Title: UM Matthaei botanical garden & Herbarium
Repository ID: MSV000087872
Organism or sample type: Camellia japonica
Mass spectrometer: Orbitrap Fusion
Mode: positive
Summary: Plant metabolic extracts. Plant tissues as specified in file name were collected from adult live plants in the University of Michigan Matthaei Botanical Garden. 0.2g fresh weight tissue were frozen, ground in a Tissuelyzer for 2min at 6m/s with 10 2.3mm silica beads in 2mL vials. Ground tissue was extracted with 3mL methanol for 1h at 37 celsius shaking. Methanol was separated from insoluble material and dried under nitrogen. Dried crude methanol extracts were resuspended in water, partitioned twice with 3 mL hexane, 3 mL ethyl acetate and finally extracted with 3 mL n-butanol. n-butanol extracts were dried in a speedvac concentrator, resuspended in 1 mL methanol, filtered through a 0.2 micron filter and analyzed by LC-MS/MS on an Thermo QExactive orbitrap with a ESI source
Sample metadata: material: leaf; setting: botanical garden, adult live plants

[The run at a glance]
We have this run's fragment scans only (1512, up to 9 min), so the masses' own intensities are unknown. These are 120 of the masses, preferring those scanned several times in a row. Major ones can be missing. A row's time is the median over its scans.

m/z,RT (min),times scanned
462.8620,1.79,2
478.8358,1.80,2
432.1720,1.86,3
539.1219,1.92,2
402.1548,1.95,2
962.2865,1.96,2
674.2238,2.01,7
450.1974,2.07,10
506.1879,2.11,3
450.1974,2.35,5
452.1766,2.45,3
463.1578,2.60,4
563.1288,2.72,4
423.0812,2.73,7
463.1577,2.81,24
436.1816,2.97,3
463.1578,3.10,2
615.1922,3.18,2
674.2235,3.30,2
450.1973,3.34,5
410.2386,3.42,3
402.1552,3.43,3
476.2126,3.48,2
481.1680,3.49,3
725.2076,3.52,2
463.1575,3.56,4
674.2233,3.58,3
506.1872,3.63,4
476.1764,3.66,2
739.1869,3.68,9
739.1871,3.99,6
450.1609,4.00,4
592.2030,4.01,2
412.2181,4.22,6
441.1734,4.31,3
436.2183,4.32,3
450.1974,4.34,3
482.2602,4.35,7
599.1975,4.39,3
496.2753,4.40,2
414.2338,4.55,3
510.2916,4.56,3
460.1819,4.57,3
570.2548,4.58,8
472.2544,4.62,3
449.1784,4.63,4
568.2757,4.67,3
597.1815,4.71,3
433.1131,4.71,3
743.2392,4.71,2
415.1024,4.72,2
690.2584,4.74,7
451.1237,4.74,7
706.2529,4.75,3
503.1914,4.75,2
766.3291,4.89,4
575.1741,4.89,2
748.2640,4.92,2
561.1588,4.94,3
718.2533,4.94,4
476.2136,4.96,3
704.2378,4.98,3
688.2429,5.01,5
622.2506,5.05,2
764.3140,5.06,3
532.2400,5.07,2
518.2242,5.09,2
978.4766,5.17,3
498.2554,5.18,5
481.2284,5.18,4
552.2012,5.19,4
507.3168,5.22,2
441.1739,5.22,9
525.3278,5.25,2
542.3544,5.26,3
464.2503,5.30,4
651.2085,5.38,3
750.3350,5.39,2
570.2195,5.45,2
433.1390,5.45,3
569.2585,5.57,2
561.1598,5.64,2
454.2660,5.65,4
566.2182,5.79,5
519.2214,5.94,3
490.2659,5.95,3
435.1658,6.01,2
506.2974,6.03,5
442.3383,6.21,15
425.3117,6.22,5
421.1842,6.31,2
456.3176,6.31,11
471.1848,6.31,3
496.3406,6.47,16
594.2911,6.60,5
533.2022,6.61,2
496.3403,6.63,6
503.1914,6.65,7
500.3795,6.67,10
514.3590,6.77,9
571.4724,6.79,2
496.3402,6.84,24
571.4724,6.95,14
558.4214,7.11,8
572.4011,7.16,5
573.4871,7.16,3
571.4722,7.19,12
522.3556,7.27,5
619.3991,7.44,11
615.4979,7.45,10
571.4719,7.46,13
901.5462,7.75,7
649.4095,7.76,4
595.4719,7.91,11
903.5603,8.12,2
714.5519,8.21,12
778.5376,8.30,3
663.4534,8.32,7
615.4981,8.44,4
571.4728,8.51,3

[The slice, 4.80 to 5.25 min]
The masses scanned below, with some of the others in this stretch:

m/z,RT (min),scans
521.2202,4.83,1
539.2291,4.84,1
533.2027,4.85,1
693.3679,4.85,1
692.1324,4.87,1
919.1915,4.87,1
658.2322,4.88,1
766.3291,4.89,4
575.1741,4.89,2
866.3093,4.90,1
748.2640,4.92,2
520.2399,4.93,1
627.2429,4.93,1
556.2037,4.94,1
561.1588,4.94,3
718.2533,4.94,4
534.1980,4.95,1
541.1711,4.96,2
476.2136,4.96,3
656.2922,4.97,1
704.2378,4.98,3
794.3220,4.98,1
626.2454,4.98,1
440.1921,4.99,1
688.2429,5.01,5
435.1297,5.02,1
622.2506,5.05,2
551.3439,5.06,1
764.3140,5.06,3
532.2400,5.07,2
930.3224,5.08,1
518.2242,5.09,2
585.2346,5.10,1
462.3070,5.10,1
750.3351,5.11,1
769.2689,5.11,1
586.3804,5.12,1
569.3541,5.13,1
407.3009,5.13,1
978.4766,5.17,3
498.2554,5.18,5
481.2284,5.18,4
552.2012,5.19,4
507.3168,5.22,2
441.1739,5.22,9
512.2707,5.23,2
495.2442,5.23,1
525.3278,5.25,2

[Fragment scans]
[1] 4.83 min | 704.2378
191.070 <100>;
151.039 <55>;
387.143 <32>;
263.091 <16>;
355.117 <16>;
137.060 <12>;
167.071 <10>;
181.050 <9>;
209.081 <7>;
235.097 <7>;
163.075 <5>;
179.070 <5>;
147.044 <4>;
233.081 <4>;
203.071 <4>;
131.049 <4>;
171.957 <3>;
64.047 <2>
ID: Small ions: 167.071 C9H11O3+. Candidate ion formulas, none certain: C30H42NO18+, score 0.14. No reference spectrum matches.

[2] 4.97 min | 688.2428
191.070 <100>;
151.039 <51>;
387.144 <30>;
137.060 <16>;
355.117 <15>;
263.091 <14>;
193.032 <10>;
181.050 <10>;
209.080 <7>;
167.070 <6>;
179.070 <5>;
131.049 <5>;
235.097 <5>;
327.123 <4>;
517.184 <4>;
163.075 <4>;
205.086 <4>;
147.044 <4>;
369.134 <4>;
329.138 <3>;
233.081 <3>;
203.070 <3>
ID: Best ion formula, uncertain: C34H42NO12S+.
Peak formulas, by exact mass: 131.049: C9H7O+; 137.060: C8H9O2+; 151.039: C8H7O3+; 167.070: C9H11O3+; 179.070: C10H11O3+; 181.050: C9H9O4+; 191.070: C11H11O3+; 193.032: C10H9O2S+; 209.080: C11H13O4+; 235.097: C13H15O4+; 263.091: C14H15O5+; 327.123: C19H19O5+; 355.117: C20H19O6+; 387.144: C21H23O7+

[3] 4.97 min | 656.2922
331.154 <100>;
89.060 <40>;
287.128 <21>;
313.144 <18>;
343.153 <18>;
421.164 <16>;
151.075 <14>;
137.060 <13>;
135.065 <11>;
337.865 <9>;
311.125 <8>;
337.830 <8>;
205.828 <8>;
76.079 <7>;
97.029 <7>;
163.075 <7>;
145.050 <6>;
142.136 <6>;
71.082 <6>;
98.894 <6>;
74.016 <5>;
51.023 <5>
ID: Ion C31H46NO14+, likely [M+NH4]+ of C31H42O14; structure open.
Peak formulas, by exact mass: 51.023: C4H3+; 89.060: C4H9O2+; 97.029: C5H5O2+; 135.065: C5H11O4+; 137.060: C8H9O2+; 145.050: C6H9O4+; 151.075: C9H11O2+; 163.075: C10H11O2+; 287.128: C17H19O4+; 313.144: C19H21O4+; 331.154: C19H23O5+; 343.153: C20H23O5+

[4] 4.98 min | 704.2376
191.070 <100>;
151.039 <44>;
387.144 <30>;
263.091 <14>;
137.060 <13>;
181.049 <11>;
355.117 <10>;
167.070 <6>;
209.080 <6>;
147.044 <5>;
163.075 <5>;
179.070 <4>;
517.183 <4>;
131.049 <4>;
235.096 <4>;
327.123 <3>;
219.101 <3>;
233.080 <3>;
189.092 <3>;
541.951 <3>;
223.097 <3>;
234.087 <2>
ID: Best ion formula, uncertain: C30H42NO18+. This scan alone may not settle the call.
Peak formulas, by exact mass: 137.060: C8H9O2+; 147.044: C9H7O2+; 151.039: C8H7O3+; 163.075: C10H11O2+; 167.070: C9H11O3+; 179.070: C10H11O3+; 181.049: C9H9O4+; 191.070: C11H11O3+; 209.080: C11H13O4+; 263.091: C14H15O5+; 355.117: C20H19O6+; 387.144: C21H23O7+

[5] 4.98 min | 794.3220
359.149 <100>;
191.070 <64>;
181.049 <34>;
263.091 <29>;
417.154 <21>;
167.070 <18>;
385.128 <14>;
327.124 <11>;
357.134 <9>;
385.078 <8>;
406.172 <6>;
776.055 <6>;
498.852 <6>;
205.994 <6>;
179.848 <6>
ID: Ion C38H52NO17+, likely [M+NH4]+ of C38H48O17; structure open. This scan alone may not settle the call.
Peak formulas, by exact mass: 167.070: C9H11O3+; 181.049: C9H9O4+; 191.070: C11H11O3+; 205.994: C5H4NO8+; 263.091: C14H15O5+; 327.124: C19H19O5+; 357.134: C20H21O6+; 359.149: C20H23O6+; 385.078: C16H17O11+; 385.128: C21H21O7+; 406.172: C17H28NO10+; 417.154: C22H25O8+

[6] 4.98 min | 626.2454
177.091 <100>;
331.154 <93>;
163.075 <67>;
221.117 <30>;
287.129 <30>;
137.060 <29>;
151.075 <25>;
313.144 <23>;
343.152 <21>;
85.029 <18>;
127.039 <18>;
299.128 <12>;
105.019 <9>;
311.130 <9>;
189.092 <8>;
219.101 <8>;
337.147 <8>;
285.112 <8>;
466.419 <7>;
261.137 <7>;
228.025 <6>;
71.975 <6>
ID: Ion C29H40NO14+, likely [M+NH4]+ of C29H36O14; structure open.
Candidates for C29H36O14 [M+NH4]+, with the chance of each: 0.19 COc1cc(C2Oc3c(OC)cc(CCCO)cc3C2COC2OC(COC(=O)CC(=O)O)C(O)C(O)C2O)ccc1O (in silico); 0.81 not listed
Peak formulas, by exact mass: 85.029: C4H5O2+; 105.019: C3H5O4+; 127.039: C6H7O3+; 137.060: C8H9O2+; 151.075: C9H11O2+; 163.075: C10H11O2+; 177.091: C11H13O2+; 189.092: C12H13O2+; 221.117: C13H17O3+; 285.112: C17H17O4+; 287.129: C17H19O4+; 299.128: C18H19O4+; 313.144: C19H21O4+; 331.154: C19H23O5+

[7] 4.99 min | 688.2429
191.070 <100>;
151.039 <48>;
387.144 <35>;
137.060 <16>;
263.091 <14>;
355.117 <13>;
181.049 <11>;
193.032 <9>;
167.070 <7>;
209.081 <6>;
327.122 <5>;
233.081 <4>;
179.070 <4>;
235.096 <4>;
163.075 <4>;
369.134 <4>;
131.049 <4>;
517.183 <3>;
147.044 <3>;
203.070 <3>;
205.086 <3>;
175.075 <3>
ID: Best ion formula, uncertain: C34H42NO12S+.
Peak formulas, by exact mass: 137.060: C8H9O2+; 151.039: C8H7O3+; 167.070: C9H11O3+; 179.070: C10H11O3+; 181.049: C9H9O4+; 191.070: C11H11O3+; 193.032: C10H9O2S+; 209.081: C11H13O4+; 233.081: C13H13O4+; 235.096: C13H15O4+; 263.091: C14H15O5+; 327.122: C19H19O5+; 355.117: C20H19O6+; 387.144: C21H23O7+

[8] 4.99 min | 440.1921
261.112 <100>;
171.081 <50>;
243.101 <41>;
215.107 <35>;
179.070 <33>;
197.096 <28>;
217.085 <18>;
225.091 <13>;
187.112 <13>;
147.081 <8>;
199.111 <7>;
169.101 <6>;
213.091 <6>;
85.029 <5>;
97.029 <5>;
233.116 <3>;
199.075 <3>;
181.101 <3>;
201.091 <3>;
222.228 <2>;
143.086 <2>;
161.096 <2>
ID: Ion C21H30NO9+, likely [M+NH4]+ of C21H26O9; structure open.
Peak formulas, by exact mass: 85.029: C4H5O2+; 97.029: C5H5O2+; 147.081: C10H11O+; 169.101: C13H13+; 171.081: C12H11O+; 179.070: C10H11O3+; 187.112: C13H15O+; 197.096: C14H13O+; 199.111: C14H15O+; 213.091: C14H13O2+; 215.107: C14H15O2+; 217.085: C13H13O3+; 225.091: C15H13O2+; 243.101: C15H15O3+; 261.112: C15H17O4+

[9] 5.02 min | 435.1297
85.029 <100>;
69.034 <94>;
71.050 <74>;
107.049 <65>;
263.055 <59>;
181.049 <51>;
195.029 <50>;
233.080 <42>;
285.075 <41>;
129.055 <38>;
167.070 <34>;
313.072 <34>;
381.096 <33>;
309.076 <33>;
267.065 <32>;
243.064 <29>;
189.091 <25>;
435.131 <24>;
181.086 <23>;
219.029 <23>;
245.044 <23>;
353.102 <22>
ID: Ion C21H23O10+, likely [M+H]+ of C21H22O10; structure open. Class: Flavonoids.
Candidates for C21H22O10 [M+H]+, with the chance of each: 0.13 Engeletin, CC1OC(OC2C(=O)c3c(O)cc(O)cc3OC2c2ccc(O)cc2)C(O)C(O)C1O; 0.87 not listed
Peak formulas, by exact mass: 69.034: C4H5O+; 71.050: C4H7O+; 85.029: C4H5O2+; 107.049: C7H7O+; 129.055: C6H9O3+; 167.070: C9H11O3+; 181.049: C9H9O4+; 181.086: C10H13O3+; 189.091: C12H13O2+; 195.029: C9H7O5+; 219.029: C11H7O5+; 233.080: C13H13O4+; 245.044: C13H9O5+; 263.055: C13H11O6+; 267.065: C16H11O4+; 285.075: C16H13O5+; 309.076: C18H13O5+; 313.072: C17H13O6+; 353.102: C20H17O6+; 381.096: C21H17O7+ loss of 3 H2O; 435.131: precursor

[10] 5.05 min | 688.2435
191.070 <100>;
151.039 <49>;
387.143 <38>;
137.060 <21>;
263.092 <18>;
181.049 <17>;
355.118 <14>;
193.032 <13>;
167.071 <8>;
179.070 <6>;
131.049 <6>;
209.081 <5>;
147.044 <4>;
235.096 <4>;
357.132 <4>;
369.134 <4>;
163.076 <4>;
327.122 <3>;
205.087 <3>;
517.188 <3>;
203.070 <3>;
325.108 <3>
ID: Best ion formula, uncertain: C34H42NO12S+.
Peak formulas, by exact mass: 131.049: C9H7O+; 137.060: C8H9O2+; 147.044: C9H7O2+; 151.039: C8H7O3+; 167.071: C9H11O3+; 179.070: C10H11O3+; 181.049: C9H9O4+; 191.070: C11H11O3+; 193.032: C10H9O2S+; 209.081: C11H13O4+; 235.096: C13H15O4+; 263.092: C14H15O5+; 355.118: C20H19O6+; 387.143: C21H23O7+

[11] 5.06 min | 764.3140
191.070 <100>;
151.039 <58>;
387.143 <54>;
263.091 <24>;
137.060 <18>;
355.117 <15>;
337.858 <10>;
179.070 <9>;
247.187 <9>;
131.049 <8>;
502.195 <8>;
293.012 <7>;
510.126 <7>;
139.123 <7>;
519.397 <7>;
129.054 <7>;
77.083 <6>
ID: Tentatively COc1cc(C2OC(c3cc(OC)c(OC(CO)C(O)c4ccc(OC5OC(CO)C(O)C(O)C5O)c(OC)c4)c(OC)c3)C3COCC23)ccc1O or a related isomer (C37H46O16, [M+NH4]+). Class: Lignan glycosides.
Peak formulas, by exact mass: 129.054: C6H9O3+; 131.049: C9H7O+; 137.060: C8H9O2+; 151.039: C8H7O3+; 179.070: C10H11O3+; 191.070: C11H11O3+; 263.091: C14H15O5+; 355.117: C20H19O6+; 387.143: C21H23O7+; 510.126: C22H24NO13+

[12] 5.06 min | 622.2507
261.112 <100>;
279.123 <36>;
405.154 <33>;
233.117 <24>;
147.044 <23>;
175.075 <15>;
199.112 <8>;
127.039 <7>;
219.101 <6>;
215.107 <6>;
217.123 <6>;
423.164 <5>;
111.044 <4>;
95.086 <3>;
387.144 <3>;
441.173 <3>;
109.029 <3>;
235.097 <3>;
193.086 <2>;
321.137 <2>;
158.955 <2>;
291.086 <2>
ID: Ion C30H40NO13+, likely [M+NH4]+ of C30H36O13; structure open.
Peak formulas, by exact mass: 127.039: C6H7O3+; 147.044: C9H7O2+; 175.075: C11H11O2+; 199.112: C14H15O+; 215.107: C14H15O2+; 217.123: C14H17O2+; 219.101: C13H15O3+; 233.117: C14H17O3+; 261.112: C15H17O4+; 279.123: C15H19O5+; 405.154: C21H25O8+; 423.164: C21H27O9+

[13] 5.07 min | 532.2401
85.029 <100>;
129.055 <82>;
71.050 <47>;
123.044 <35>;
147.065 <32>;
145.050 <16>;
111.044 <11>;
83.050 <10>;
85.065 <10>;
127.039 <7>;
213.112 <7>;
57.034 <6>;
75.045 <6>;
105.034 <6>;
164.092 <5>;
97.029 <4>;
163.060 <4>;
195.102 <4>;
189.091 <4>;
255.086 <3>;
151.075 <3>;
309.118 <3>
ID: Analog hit: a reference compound | COC(=O)c1ccccc1OC1OC(CO)C(O)C(O)C1OC1OC(C)C(O)C(O)C1O | [M+NH4]+ | delta +54.0470 | +C4H6. That gives C24H34O12 ([M+NH4]+). The scaffold is a hypothesis.
Peak formulas, by exact mass: 57.034: C3H5O+; 71.050: C4H7O+; 75.045: C3H7O2+; 83.050: C5H7O+; 85.029: C4H5O2+; 97.029: C5H5O2+; 111.044: C6H7O2+; 127.039: C6H7O3+; 129.055: C6H9O3+; 145.050: C6H9O4+; 147.065: C6H11O4+; 151.075: C9H11O2+; 163.060: C6H11O5+; 164.092: C6H14NO4+; 255.086: C12H15O6+; 309.118: C12H21O9+

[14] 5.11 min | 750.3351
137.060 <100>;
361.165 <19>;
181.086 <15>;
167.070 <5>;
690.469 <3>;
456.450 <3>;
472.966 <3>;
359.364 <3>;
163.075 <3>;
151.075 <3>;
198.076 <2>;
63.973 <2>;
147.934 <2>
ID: Candidate ion formulas, none certain: C37H52NO15+, score 0.34. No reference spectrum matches.

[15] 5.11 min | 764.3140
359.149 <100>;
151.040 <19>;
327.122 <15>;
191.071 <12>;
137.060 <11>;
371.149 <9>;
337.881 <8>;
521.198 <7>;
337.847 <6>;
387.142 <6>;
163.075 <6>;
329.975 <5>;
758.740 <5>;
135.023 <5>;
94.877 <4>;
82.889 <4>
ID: Ion C37H50NO16+, likely [M+NH4]+ of C37H46O16; structure open. This scan alone may not settle the call.
Candidates for C37H46O16 [M+NH4]+, with the chance of each: 0.10 COc1cc(C(O)C(CO)Oc2c(OC)cc(C3Oc4c(OC)cc(C=CCO)cc4C3COC3OC(CO)C(O)C(O)C3O)cc2OC)ccc1O; 0.90 not listed
Peak formulas, by exact mass: 137.060: C8H9O2+; 151.040: C8H7O3+; 163.075: C10H11O2+; 191.071: C11H11O3+; 327.122: C19H19O5+; 359.149: C20H23O6+; 371.149: C21H23O6+

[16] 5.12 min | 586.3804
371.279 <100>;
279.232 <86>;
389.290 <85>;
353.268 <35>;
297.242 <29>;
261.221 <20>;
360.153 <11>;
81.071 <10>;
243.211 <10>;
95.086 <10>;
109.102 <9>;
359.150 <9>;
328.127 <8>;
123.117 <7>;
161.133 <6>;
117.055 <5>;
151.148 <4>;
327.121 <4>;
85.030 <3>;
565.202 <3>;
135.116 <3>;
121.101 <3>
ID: Small ions: 161.133 C12H17+, 123.117 C9H15+, 117.055 C5H9O3+, 109.102 C8H13+, 95.086 C7H11+, 81.071 C6H9+. Formula: undetermined. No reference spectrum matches.

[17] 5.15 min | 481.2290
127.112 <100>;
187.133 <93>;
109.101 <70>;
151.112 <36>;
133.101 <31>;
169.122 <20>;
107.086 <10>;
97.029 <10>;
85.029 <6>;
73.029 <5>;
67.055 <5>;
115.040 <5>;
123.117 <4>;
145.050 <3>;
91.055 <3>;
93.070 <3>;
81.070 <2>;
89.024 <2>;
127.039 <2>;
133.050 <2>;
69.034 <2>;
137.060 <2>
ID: Ion formula C21H37O12+; adduct and structure open. Class: Fatty Acyls.
Peak formulas, by exact mass: 67.055: C5H7+; 73.029: C3H5O2+; 85.029: C4H5O2+; 97.029: C5H5O2+; 107.086: C8H11+; 109.101: C8H13+; 115.040: C5H7O3+; 127.112: C8H15O+; 133.101: C10H13+; 151.112: C10H15O+; 169.122: C10H17O2+; 187.133: C10H19O3+

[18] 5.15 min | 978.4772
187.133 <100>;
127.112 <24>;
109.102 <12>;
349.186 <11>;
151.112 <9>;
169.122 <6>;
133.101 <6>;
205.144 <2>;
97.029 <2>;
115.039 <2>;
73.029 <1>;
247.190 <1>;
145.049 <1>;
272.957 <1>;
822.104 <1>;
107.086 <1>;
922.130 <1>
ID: Best ion formula, uncertain: C42H76NO24+. Another ion of the same compound would help confirm this.
Peak formulas, by exact mass: 109.102: C8H13+; 127.112: C8H15O+; 133.101: C10H13+; 151.112: C10H15O+; 169.122: C10H17O2+; 187.133: C10H19O3+; 349.186: C16H29O8+

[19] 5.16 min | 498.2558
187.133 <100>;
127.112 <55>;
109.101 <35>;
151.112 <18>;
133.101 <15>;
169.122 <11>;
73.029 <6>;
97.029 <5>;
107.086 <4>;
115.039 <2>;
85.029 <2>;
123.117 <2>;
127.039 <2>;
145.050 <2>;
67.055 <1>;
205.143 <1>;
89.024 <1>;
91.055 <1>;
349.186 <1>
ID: Ion C21H40NO12+, likely [M+NH4]+ of C21H36O12; structure open.
Peak formulas, by exact mass: 73.029: C3H5O2+; 97.029: C5H5O2+; 109.101: C8H13+; 127.112: C8H15O+; 133.101: C10H13+; 151.112: C10H15O+; 169.122: C10H17O2+; 187.133: C10H19O3+

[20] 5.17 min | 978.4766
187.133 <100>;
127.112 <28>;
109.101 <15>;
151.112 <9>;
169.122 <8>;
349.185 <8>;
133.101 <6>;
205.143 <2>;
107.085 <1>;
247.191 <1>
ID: Appears at about the same time as scan 19, and the two masses fit one molecule, C21H36O12, as [M+NH4]+ there and [2M+NH4]+ here. Going by this scan only: Small ions: 169.122 C10H17O2+, 151.112 C10H15O+, 133.101 C10H13+, 127.112 C8H15O+, 109.101 C8H13+. Formula: undetermined. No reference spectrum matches.

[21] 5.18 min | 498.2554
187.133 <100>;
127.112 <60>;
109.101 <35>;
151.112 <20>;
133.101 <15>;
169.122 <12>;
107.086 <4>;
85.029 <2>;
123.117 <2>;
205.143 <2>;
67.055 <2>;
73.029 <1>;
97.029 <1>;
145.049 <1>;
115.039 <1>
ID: Ion C21H40NO12+, likely [M+NH4]+ of C21H36O12; structure open.
Peak formulas, by exact mass: 107.086: C8H11+; 109.101: C8H13+; 127.112: C8H15O+; 133.101: C10H13+; 151.112: C10H15O+; 169.122: C10H17O2+; 187.133: C10H19O3+

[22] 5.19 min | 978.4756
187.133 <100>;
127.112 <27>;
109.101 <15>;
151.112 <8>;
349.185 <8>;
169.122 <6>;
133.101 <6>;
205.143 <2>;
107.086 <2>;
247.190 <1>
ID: Elutes with scan 19, and the two masses fit one molecule, C21H36O12, as [M+NH4]+ there and [2M+NH4]+ here. Going by this scan only: Small ions: 169.122 C10H17O2+, 151.112 C10H15O+, 133.101 C10H13+, 127.112 C8H15O+, 109.101 C8H13+. Formula: undetermined. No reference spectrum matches.

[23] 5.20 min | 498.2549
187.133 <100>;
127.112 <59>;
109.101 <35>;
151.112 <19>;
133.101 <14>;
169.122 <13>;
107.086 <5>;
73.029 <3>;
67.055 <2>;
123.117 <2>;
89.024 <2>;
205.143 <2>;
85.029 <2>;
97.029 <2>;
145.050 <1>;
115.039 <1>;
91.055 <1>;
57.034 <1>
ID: Ion C21H40NO12+, likely [M+NH4]+ of C21H36O12; structure open.
Peak formulas, by exact mass: 107.086: C8H11+; 109.101: C8H13+; 127.112: C8H15O+; 133.101: C10H13+; 151.112: C10H15O+; 169.122: C10H17O2+; 187.133: C10H19O3+

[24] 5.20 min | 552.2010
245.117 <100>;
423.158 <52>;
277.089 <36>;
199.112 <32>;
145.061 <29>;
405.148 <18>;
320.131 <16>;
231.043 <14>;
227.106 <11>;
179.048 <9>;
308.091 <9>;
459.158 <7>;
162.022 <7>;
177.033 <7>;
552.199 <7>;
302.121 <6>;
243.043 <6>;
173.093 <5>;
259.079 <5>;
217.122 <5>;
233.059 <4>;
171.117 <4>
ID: Ion C25H34N3O9S+, likely [M+H]+ of C25H33N3O9S; structure open. Class: Carboxylic acids and derivatives.
Peak formulas, by exact mass: 145.061: C5H9N2O3+; 162.022: C5H8NO3S+; 171.117: C13H15+; 173.093: C7H13N2O3+; 199.112: C14H15O+; 217.122: C14H17O2+; 231.043: C8H11N2O4S+; 245.117: C15H17O3+; 259.079: C15H15O2S+; 277.089: C15H17O3S+; 320.131: C17H22NO3S+; 405.148: C20H25N2O5S+; 423.158: C20H27N2O6S+; 459.158: C23H27N2O6S+ loss of C2H7NO3; 552.199: precursor

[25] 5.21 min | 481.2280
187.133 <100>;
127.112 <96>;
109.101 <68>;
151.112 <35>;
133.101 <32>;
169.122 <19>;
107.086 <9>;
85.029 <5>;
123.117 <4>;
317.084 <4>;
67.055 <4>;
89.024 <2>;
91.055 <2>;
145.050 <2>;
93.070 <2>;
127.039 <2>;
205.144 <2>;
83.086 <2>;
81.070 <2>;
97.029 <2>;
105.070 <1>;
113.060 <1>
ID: Elutes with scan 19, and the two masses fit one molecule, C21H36O12, as [M+NH4]+ there and [M+H]+ here. The ion is then C21H37O12+.
Peak formulas, by exact mass: 85.029: C4H5O2+; 107.086: C8H11+; 109.101: C8H13+; 123.117: C9H15+; 127.112: C8H15O+; 133.101: C10H13+; 151.112: C10H15O+; 169.122: C10H17O2+; 187.133: C10H19O3+

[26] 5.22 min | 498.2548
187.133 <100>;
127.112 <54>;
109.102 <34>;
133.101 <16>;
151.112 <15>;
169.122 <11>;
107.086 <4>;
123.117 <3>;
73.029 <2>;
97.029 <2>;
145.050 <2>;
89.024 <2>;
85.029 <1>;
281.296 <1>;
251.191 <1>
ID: Ion C21H40NO12+, likely [M+NH4]+ of C21H36O12; structure open.
Peak formulas, by exact mass: 107.086: C8H11+; 109.102: C8H13+; 127.112: C8H15O+; 133.101: C10H13+; 151.112: C10H15O+; 169.122: C10H17O2+; 187.133: C10H19O3+

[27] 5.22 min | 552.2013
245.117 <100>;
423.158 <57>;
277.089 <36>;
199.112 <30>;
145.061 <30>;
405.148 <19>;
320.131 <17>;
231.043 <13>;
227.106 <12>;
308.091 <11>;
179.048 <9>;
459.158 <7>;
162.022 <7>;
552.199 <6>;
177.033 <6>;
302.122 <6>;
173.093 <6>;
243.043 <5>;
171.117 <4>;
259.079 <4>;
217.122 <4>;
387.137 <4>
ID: Ion C25H34N3O9S+, likely [M+H]+ of C25H33N3O9S; structure open. Class: Carboxylic acids and derivatives.
Peak formulas, by exact mass: 145.061: C5H9N2O3+; 162.022: C5H8NO3S+; 171.117: C13H15+; 173.093: C7H13N2O3+; 177.033: C5H9N2O3S+; 199.112: C14H15O+; 231.043: C8H11N2O4S+; 245.117: C15H17O3+; 277.089: C15H17O3S+; 302.122: C17H20NO2S+; 308.091: C10H18N3O6S+; 320.131: C17H22NO3S+; 405.148: C20H25N2O5S+; 423.158: C20H27N2O6S+; 459.158: C23H27N2O6S+ loss of C2H7NO3; 552.199: precursor

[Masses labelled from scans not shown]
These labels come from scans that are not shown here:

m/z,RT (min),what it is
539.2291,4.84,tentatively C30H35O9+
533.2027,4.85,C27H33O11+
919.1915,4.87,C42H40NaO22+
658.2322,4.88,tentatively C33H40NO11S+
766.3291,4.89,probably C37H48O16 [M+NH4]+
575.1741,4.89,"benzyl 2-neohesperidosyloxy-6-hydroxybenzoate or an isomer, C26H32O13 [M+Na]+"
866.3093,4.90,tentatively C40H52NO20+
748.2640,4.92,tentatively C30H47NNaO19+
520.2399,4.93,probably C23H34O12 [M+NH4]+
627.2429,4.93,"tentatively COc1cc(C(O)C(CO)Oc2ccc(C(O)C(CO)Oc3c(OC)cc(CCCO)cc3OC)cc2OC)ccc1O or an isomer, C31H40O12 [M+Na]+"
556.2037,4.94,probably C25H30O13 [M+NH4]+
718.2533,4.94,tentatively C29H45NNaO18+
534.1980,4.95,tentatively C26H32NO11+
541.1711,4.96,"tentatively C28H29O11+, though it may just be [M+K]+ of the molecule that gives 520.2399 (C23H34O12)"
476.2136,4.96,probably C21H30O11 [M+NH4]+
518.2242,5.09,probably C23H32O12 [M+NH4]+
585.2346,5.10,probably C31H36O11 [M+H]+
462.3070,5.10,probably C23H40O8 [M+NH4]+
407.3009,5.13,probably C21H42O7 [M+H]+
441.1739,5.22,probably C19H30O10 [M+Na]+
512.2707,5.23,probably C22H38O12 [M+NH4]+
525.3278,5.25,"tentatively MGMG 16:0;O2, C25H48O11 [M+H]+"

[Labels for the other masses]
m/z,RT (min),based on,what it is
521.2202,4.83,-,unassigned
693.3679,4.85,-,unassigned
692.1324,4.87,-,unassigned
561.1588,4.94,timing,probably [M+Na]+ of the molecule that gives 556.2037 (C25H30O13)
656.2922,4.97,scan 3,probably C31H42O14 [M+NH4]+
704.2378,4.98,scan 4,tentatively C30H42NO18+
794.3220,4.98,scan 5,probably C38H48O17 [M+NH4]+
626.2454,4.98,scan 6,probably C29H36O14 [M+NH4]+
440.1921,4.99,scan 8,probably C21H26O9 [M+NH4]+
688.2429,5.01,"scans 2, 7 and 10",tentatively C34H42NO12S+
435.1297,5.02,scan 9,probably C21H22O10 [M+H]+
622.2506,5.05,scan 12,probably C30H36O13 [M+NH4]+
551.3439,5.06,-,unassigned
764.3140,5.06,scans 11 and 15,"tentatively COc1cc(C2OC(c3cc(OC)c(OC(CO)C(O)c4ccc(OC5OC(CO)C(O)C(O)C5O)c(OC)c4)c(OC)c3)C3COCC23)ccc1O or an isomer, C37H46O16 [M+NH4]+"
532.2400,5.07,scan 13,probably C24H34O12 [M+NH4]+
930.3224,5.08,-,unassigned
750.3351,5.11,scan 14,unassigned
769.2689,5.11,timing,probably [M+Na]+ of the molecule that gives 764.3140 (C37H46O16)
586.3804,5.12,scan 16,unassigned
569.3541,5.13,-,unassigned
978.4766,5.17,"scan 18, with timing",probably [2M+NH4]+ of the molecule that gives 498.2554 (C21H36O12)
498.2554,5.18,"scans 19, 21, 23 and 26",probably C21H36O12 [M+NH4]+
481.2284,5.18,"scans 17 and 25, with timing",probably [M+H]+ of the molecule that gives 498.2554 (C21H36O12)
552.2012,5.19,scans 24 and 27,probably C25H33N3O9S [M+H]+
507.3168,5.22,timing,probably [M+H-H2O]+ of the molecule that gives 525.3278 (tentatively MGMG 16:0;O2)
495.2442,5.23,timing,probably [M+H]+ of the molecule that gives 512.2707 (C22H38O12)

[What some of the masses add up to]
- At 4.94 min, 2 masses probably come from one molecule, C25H30O13: 556.2037 [M+NH4]+ and 561.1588 [M+Na]+.
- At 5.06 min, 2 masses probably come from one molecule, tentatively COc1cc(C2OC(c3cc(OC)c(OC(CO)C(O)c4ccc(OC5OC(CO)C(O)C(O)C5O)c(OC)c4)c(OC)c3)C3COCC23)ccc1O or an isomer (C37H46O16): 764.3140 [M+NH4]+ and 769.2689 [M+Na]+.
- At 5.18 min, 3 masses probably come from one molecule, C21H36O12: 498.2554 [M+NH4]+, 481.2284 [M+H]+ and 978.4766 [2M+NH4]+.
- At 5.23 min, 2 masses probably come from one molecule, C22H38O12: 512.2707 [M+NH4]+ and 495.2442 [M+H]+.
- At 5.25 min, 2 masses probably come from one molecule, tentatively MGMG 16:0;O2 (C25H48O11): 525.3278 [M+H]+ and 507.3168 [M+H-H2O]+.